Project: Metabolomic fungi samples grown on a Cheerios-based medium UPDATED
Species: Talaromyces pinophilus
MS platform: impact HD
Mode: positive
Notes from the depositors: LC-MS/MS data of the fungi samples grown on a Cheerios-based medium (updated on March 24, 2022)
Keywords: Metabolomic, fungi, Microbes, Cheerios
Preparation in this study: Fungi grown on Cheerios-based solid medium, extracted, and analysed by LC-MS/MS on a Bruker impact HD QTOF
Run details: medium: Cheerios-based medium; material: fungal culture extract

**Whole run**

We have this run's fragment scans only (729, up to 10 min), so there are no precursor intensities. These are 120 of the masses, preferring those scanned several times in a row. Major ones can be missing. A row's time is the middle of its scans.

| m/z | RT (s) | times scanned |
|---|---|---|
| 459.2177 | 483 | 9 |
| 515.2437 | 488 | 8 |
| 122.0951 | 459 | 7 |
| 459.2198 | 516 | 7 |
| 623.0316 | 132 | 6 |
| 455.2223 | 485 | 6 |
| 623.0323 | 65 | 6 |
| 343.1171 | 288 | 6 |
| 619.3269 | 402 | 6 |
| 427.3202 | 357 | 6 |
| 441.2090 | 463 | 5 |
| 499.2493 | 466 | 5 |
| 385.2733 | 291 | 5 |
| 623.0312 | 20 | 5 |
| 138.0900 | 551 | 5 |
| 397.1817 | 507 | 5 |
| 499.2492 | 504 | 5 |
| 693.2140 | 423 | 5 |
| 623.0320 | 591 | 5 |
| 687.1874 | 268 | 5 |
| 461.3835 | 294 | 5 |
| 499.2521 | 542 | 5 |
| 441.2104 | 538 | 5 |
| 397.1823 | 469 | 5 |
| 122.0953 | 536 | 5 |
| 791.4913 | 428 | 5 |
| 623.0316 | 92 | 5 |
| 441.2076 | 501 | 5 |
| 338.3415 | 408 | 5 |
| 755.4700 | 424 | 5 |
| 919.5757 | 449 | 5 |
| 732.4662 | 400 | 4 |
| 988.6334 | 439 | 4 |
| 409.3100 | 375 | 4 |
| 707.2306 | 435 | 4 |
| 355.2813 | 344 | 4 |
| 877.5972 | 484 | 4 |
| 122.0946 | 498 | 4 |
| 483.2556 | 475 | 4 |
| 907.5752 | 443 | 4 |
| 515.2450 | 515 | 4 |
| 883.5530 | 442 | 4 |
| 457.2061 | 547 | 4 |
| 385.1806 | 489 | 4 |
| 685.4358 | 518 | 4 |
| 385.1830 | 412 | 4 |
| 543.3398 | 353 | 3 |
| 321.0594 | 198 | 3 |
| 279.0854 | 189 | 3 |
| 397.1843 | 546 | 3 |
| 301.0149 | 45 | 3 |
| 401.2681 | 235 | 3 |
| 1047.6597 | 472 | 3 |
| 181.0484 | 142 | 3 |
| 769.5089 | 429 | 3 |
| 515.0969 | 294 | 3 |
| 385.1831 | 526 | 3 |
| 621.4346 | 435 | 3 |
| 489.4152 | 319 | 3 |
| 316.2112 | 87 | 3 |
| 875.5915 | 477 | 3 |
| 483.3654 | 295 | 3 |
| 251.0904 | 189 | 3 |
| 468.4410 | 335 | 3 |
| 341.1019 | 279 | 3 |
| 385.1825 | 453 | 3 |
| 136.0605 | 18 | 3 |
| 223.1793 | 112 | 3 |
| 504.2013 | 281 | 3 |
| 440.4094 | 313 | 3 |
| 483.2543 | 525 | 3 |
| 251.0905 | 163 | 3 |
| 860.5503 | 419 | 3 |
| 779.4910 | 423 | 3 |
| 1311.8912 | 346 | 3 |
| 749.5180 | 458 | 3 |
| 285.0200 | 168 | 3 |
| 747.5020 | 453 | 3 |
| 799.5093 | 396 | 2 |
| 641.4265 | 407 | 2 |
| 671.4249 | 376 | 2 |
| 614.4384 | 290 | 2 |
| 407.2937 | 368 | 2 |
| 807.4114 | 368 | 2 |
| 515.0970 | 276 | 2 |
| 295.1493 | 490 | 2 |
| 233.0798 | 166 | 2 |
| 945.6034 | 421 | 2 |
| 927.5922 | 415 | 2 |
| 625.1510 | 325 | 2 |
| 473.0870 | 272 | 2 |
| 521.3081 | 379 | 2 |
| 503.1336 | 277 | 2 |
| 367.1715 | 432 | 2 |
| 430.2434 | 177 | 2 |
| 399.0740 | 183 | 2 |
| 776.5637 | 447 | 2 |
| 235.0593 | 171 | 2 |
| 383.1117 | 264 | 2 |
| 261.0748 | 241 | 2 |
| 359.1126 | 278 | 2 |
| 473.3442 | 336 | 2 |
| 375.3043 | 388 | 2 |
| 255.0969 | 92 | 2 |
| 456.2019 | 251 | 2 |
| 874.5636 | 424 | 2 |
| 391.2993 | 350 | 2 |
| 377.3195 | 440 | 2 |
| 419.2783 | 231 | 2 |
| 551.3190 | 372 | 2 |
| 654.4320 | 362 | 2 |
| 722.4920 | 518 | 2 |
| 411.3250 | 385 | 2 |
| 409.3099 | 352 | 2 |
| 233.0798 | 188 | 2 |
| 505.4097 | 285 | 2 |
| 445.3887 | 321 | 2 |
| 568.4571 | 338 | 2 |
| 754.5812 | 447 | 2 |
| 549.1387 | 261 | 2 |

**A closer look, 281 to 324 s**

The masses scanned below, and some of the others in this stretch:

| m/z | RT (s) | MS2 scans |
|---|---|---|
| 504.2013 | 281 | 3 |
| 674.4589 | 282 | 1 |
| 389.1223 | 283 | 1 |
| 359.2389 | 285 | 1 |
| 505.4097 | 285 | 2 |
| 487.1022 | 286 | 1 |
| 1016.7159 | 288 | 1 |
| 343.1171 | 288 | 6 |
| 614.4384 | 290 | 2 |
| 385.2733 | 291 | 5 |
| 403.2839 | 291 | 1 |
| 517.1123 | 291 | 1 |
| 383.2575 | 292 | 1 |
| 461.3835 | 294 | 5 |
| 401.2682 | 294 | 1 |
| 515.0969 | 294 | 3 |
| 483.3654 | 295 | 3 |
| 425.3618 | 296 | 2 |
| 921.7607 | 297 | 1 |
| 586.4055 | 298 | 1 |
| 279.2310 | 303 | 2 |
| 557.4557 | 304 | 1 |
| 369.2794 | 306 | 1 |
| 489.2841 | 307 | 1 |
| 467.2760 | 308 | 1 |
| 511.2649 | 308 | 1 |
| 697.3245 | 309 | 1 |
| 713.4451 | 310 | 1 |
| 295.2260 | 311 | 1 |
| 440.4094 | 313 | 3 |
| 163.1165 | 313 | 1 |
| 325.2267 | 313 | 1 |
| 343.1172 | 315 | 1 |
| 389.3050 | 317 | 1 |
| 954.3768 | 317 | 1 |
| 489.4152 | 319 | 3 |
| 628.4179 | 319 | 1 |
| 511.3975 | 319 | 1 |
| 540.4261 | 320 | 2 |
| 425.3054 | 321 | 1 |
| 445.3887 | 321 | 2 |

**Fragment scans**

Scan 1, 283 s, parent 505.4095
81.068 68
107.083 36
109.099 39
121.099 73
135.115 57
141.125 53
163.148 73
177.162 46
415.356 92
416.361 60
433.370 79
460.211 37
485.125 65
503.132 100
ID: Small ions: 163.148 C12H19+, 135.115 C10H15+. No formula scored well. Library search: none.

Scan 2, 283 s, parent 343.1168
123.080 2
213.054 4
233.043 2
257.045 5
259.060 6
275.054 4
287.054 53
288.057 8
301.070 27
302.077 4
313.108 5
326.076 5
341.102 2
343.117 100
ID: Ion formula C19H19O6+; adduct and structure open. Estimated probability 0.98.
Peaks:
213.054: C13H9O3+ (C6H10O3 lost)
259.060: C14H11O5+ (C5H8O lost)
275.054: C14H11O6+ (C5H8 lost)
287.054: C15H11O6+ (C4H8 lost)
301.070: C16H13O6+ (C3H6 lost)
343.117: precursor

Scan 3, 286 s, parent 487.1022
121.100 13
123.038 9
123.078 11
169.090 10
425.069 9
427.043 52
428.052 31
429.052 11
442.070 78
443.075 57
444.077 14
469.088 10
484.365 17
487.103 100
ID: Precursor loses H2O to 469.088. Small ions: 121.100 C9H13+. No formula scored well. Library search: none.

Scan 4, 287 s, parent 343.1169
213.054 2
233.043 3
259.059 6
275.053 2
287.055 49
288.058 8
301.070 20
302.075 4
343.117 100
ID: Ion formula C19H19O6+; adduct and structure open. Estimated probability 0.98.
Peaks:
233.043: C12H9O5+ (C7H10O lost)
259.059: C14H11O5+ (C5H8O lost)
275.053: C14H11O6+ (C5H8 lost)
287.055: C15H11O6+ (C4H8 lost)
301.070: C16H13O6+ (C3H6 lost)
343.117: precursor

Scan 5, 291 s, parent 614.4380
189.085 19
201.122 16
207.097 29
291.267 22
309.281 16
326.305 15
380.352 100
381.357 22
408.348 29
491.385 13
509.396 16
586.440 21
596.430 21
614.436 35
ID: Precursor loses CO to 586.440. No formula scored well. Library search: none.

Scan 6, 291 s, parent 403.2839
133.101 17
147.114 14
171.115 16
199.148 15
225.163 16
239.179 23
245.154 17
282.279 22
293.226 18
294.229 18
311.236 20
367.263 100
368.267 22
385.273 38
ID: Ion formula C25H39O4+; adduct and structure open.

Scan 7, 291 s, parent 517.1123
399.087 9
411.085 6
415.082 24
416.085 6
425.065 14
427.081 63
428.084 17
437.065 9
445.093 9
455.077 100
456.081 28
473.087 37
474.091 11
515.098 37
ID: Ranked ion formulas (unconfirmed): C23H26NaO10S+, score 0.08. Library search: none.

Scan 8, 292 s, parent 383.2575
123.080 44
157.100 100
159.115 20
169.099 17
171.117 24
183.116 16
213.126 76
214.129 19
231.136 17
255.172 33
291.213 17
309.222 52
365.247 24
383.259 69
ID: Precursor loses H2O to 365.247. Small ions: 171.117 C13H15+, 159.115 C12H15+, 157.100 C12H13+. No formula scored well. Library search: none.

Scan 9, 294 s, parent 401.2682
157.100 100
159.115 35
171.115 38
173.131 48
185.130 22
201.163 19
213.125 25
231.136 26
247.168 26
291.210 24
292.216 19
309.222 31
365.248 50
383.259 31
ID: Ion formula C25H37O4+; adduct and structure open. Estimated probability 1.00.
Peaks:
157.100: C12H13+
159.115: C12H15+
171.115: C13H15+
173.131: C13H17+
201.163: C15H21+
213.125: C15H17O+ (C10H20O3 lost)
231.136: C15H19O2+ (C10H18O2 lost)
247.168: C16H23O2+ (C9H14O2 lost)
291.210: C22H27+
292.216: C22H28+•

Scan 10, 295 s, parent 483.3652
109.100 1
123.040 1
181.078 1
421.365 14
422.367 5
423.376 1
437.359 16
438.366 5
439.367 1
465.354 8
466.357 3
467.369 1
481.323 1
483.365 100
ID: Ion C26H52NaO6+, likely [M+Na]+ of C26H52O6; structure open. Estimated probability 0.76.
Peaks:
109.100: C8H13+
421.365: C25H50NaO3+ (CH2O3 lost)
437.359: C25H50NaO4+ (CH2O2 lost)
465.354: C26H50NaO5+ (H2O lost)
483.365: precursor

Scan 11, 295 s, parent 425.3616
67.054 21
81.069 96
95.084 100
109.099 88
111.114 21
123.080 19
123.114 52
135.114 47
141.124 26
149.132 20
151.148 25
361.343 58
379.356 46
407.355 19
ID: Best ion formula, uncertain: C26H49O4+. Estimated probability 0.73.
Peaks:
67.054: C5H7+
81.069: C6H9+
95.084: C7H11+
123.080: C8H11O+
149.132: C11H17+
361.343: C25H45O+ (CH2O2 + H2O lost)
379.356: C25H47O2+ (CH2O2 lost)

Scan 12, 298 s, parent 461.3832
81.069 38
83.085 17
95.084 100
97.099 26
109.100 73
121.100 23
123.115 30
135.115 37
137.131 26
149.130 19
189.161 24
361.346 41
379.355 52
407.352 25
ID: Elutes with scan 10, and together they fit one molecule, C26H52O6, as [M+Na]+ there and [M+H]+ here. That would make the ion C26H53O6+.
Candidates for C26H52O6 [M+H]+, with the chance of each:
2,16,17,21-tetrahydroxyhexacosanoic acid, CCCCCC(O)CCCC(O)C(O)CCCCCCCCCCCCCC(O)C(=O)O: 0.09
[1,2,2,3,3-pentakis(hydroxymethyl)cycloicosyl]methanol, OCC1(CO)CCCCCCCCCCCCCCCCCC(CO)(CO)C1(CO)CO: 0.03
none of these: 0.88
Peaks:
81.069: C6H9+
83.085: C6H11+
109.100: C8H13+
121.100: C9H13+
123.115: C9H15+
135.115: C10H15+
137.131: C10H17+
361.346: C25H45O+
379.355: C25H47O2+
407.352: C26H47O3+ (3 H2O lost)

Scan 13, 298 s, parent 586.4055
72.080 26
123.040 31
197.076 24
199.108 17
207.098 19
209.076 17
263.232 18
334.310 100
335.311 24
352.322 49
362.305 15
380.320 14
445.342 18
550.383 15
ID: Precursor loses 2 H2O to 550.383. Small ions: 72.080 C4H10N+. No formula scored well. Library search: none.

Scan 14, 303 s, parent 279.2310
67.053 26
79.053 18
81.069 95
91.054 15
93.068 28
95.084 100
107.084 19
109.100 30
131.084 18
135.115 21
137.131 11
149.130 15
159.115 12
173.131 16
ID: FA 18:3, C18H30O2, [M+H]+ (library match). Double-bond position and branching are not determined. Class: fatty acid.
Peaks:
67.053: C5H7+
79.053: C6H7+
81.069: C6H9+ (C12H22O2 lost)
91.054: C7H7+ (C11H24O2 lost)
93.068: C7H9+ (C11H22O2 lost)
95.084: C7H11+ (C11H20O2 lost)
107.084: C8H11+ (C10H20O2 lost)
109.100: C8H13+ (C10H18O2 lost)
131.084: C10H11+
135.115: C10H15+ (C8H16O2 lost)
137.131: C10H17+ (C8H14O2 lost)
149.130: C11H17+ (C7H14O2 lost)

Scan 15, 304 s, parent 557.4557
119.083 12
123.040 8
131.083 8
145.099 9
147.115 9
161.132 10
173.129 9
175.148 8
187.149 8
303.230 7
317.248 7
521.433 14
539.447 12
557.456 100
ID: Comes out with scan 14, and together they fit one molecule, C18H30O2, as [M+H]+ there and [2M+H]+ here. That would make the ion C36H61O4+.

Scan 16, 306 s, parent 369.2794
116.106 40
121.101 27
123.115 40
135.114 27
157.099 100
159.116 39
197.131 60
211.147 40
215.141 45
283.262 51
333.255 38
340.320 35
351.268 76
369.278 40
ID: Best ion formula, uncertain: C25H37O2+. Estimated probability 0.86.
Peaks:
121.101: C9H13+
123.115: C9H15+
157.099: C12H13+
159.116: C12H15+
197.131: C15H17+ (C10H20O2 lost)
211.147: C16H19+ (C9H18O2 lost)
215.141: C15H19O+ (C10H18O lost)
333.255: C25H33+ (2 H2O lost)
351.268: C25H35O+ (H2O lost)
369.278: precursor

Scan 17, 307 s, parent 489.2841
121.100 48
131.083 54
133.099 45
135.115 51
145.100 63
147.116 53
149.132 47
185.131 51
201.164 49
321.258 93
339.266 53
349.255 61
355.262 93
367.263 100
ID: Best ion formula, uncertain: C28H41O7+. Estimated probability 0.61.
Peaks:
121.100: C9H13+
133.099: C10H13+
135.115: C10H15+
145.100: C11H13+
147.116: C11H15+
149.132: C11H17+
185.131: C14H17+
339.266: C24H35O+ (C4H6O6 lost)
355.262: C24H35O2+ (C4H6O5 lost)
367.263: C25H35O2+ (C3H6O5 lost)

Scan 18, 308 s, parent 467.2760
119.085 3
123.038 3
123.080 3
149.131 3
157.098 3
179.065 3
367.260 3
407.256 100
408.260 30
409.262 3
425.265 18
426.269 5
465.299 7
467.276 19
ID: Ion C27H40NaO5+, likely [M+Na]+ of C27H40O5; structure open. Estimated probability 0.88. Likely class: Steroids and steroid derivatives.
Peaks:
407.256: C27H35O3+
467.276: precursor

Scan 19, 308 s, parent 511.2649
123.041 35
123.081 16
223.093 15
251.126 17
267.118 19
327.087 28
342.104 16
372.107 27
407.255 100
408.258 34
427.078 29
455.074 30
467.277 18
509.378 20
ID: Best ion formula, uncertain: C28H40NaO7+.

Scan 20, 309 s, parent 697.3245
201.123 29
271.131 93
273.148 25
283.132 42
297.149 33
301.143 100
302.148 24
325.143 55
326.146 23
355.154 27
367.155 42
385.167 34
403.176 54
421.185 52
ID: [M+H]+ of C38H48O12; best candidate, uncertain: Stromemycin, CCCC=CC=CCCc1cc(OC(=O)c2c(CCC=CC=CCCC)cc(O)c(C3OC(CO)C(O)C(O)C3O)c2O)cc(O)c1C(=O)O. Estimated probability 0.57.
Candidates for C38H48O12 [M+H]+, with the chance of each:
Stromemycin, CCCC=CC=CCCc1cc(OC(=O)c2c(CCC=CC=CCCC)cc(O)c(C3OC(CO)C(O)C(O)C3O)c2O)cc(O)c1C(=O)O: 0.57
CCCC=CC=CCCc1cc(C(=O)O)c(O)cc1OC(=O)c1c(CCC=CC=CCCC)cc(O)c(C2OC(CO)C(O)C(O)C2O)c1O: 0.04
none of these: 0.39
Peaks:
271.131: C17H19O3+
273.148: C17H21O3+
283.132: C18H19O3+
301.143: C18H21O4+
325.143: C20H21O4+
367.155: C15H27O10+
385.167: C15H29O11+
403.176: C15H31O12+
421.185: C22H29O8+

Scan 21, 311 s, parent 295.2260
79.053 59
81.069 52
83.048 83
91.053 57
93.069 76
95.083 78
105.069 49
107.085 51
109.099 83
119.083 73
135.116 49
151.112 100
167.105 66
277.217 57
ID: Ion formula C18H31O3+; adduct and structure open. Estimated probability 1.00.
Peaks:
79.053: C6H7+
81.069: C6H9+
83.048: C5H7O+
91.053: C7H7+
93.069: C7H9+
105.069: C8H9+ (C10H22O3 lost)
107.085: C8H11+ (C10H20O3 lost)
135.116: C10H15+ (C8H16O3 lost)
167.105: C10H15O2+ (C8H16O lost)

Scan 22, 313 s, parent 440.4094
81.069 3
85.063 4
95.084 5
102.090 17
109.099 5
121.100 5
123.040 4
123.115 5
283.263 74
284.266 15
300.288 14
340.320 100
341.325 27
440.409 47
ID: Ion C27H54NO3+, likely [M+H]+ of C27H53NO3; structure open. Estimated probability 0.93.
Candidates for C27H53NO3 [M+H]+, with the chance of each:
CCCCCCCCCCCCCCCC(=O)OCCN1C(C)(C)CC(O)CC1(C)C (in silico): 0.20
none of these: 0.80
Peaks:
85.063: C5H9O+
95.084: C7H11+
102.090: C5H12NO+
121.100: C9H13+
123.115: C9H15+
283.263: C18H35O2+ (C9H19NO lost)
300.288: C18H38NO2+ (C9H16O lost)
340.320: C21H42NO2+ (C6H12O lost)
440.409: precursor

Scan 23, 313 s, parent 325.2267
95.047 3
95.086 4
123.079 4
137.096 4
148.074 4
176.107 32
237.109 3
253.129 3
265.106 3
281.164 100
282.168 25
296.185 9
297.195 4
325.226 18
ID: Ion formula C21H29N2O+; adduct and structure open. Estimated probability 0.99. Likely class: Benzene and substituted derivatives.
Peaks:
95.086: C7H11+
137.096: C9H13O+ (C12H16N2 lost)
176.107: C11H14NO+ (C10H15N lost)
281.164: C18H21N2O+ (C3H8 lost)
325.226: precursor

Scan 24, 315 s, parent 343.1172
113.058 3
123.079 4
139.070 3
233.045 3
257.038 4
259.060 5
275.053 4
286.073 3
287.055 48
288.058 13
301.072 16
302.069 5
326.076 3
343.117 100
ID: Best ion formula, uncertain: C19H19O6+. This spectrum alone may not be enough to confirm it.

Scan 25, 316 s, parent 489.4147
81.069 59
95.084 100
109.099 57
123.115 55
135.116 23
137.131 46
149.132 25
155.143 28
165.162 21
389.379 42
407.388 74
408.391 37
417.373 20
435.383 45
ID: Precursor loses 3 H2O to 435.383. Small ions: 165.162 C12H21+, 155.143 C10H19O+, 149.132 C11H17+, 137.131 C10H17+, 135.116 C10H15+, 123.115 C9H15+, 81.069 C6H9+. No formula scored well. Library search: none.

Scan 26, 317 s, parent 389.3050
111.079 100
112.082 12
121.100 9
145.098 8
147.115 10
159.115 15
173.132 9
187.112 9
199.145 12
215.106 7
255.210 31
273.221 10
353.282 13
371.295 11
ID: Best ion formula, uncertain: C25H41O3+. Estimated probability 0.78.
Peaks:
111.079: C7H11O+
121.100: C9H13+
147.115: C11H15+
173.132: C13H17+
199.145: C15H19+ (C10H22O3 lost)
255.210: C19H27+ (C6H14O3 lost)
273.221: C19H29O+ (C6H12O2 lost)
353.282: C25H37O+ (2 H2O lost)

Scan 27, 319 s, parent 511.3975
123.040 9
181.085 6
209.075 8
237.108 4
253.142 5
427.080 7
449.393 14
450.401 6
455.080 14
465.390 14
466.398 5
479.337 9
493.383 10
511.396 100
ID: Best ion formula, uncertain: C30H55O6+.

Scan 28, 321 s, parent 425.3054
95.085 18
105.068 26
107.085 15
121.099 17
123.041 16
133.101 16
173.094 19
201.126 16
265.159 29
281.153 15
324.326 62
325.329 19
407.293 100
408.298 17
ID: Best ion formula, uncertain: C28H41O3+. Estimated probability 0.80.
Peaks:
95.085: C7H11+
107.085: C8H11+
121.099: C9H13+
133.101: C10H13+
201.126: C14H17O+
281.153: C19H21O2+ (C9H20O lost)
407.293: C28H39O2+ (H2O lost)

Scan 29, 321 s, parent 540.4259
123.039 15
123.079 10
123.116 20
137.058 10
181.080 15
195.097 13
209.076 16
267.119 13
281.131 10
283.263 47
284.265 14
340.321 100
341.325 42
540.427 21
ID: Best ion formula, uncertain: C31H58NO6+. A better scan would help confirm this.

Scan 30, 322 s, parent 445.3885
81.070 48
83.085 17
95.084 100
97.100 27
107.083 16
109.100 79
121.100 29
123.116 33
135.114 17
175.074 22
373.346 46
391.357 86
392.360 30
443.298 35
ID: Ion C26H53O5+, likely [M+H]+ of C26H52O5; structure open. Estimated probability 0.93.
Peaks:
81.070: C6H9+
83.085: C6H11+
95.084: C7H11+
97.100: C7H13+
109.100: C8H13+
121.100: C9H13+
123.116: C9H15+
373.346: C26H45O+
391.357: C26H47O2+ (3 H2O lost)

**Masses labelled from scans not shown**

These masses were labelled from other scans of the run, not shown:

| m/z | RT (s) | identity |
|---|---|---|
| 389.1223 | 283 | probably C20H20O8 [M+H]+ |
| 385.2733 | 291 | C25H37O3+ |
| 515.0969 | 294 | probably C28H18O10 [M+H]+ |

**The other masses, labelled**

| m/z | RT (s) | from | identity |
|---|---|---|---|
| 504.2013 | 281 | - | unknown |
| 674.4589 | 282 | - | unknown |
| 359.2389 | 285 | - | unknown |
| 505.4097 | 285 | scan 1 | unknown |
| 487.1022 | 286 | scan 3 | unknown |
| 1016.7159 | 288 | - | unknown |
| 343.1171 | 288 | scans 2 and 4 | C19H19O6+ |
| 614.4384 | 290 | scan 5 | unknown |
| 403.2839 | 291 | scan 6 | probably C25H39O4+ |
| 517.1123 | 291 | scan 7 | unknown |
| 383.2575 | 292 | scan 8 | unknown |
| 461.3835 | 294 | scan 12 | probably C26H52O6 [M+H]+ |
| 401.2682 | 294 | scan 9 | C25H37O4+ |
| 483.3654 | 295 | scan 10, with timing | probably [M+Na]+ of the molecule that gives 461.3835 (C26H52O6) |
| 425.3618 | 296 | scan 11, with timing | probably [M+H-2H2O]+ of the molecule that gives 461.3835 (C26H52O6) |
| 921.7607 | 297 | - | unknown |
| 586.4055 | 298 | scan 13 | unknown |
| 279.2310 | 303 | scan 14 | putatively FA 18:3, C18H30O2 [M+H]+ |
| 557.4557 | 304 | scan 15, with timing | probably [2M+H]+ of the molecule that gives 279.2310 (putatively FA 18:3) |
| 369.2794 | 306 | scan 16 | tentatively C25H37O2+ |
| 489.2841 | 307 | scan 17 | tentatively C28H41O7+ |
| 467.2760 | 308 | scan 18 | probably C27H40O5 [M+Na]+ |
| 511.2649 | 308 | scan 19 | tentatively C28H40NaO7+ |
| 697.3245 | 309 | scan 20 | tentatively Stromemycin, C38H48O12 [M+H]+ |
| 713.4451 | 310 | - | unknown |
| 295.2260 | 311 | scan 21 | C18H31O3+ |
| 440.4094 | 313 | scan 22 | probably C27H53NO3 [M+H]+ |
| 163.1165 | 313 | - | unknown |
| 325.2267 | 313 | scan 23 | C21H29N2O+ |
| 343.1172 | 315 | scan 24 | tentatively C19H19O6+ |
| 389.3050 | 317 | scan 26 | tentatively C25H41O3+ |
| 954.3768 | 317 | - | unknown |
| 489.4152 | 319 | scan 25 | unknown |
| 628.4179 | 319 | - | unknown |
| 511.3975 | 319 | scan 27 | tentatively C30H55O6+ |
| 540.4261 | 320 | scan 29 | tentatively C31H58NO6+ |
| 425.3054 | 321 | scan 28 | tentatively C28H41O3+ |
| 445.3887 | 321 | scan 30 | probably C26H52O5 [M+H]+ |

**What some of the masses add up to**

- At 294 s, 3 masses probably come from one molecule, C26H52O6: 461.3835 [M+H]+, 483.3654 [M+Na]+ and 425.3618 [M+H-2H2O]+.
- At 303 s, 2 masses probably come from one molecule, putatively FA 18:3 (C18H30O2): 279.2310 [M+H]+ and 557.4557 [2M+H]+.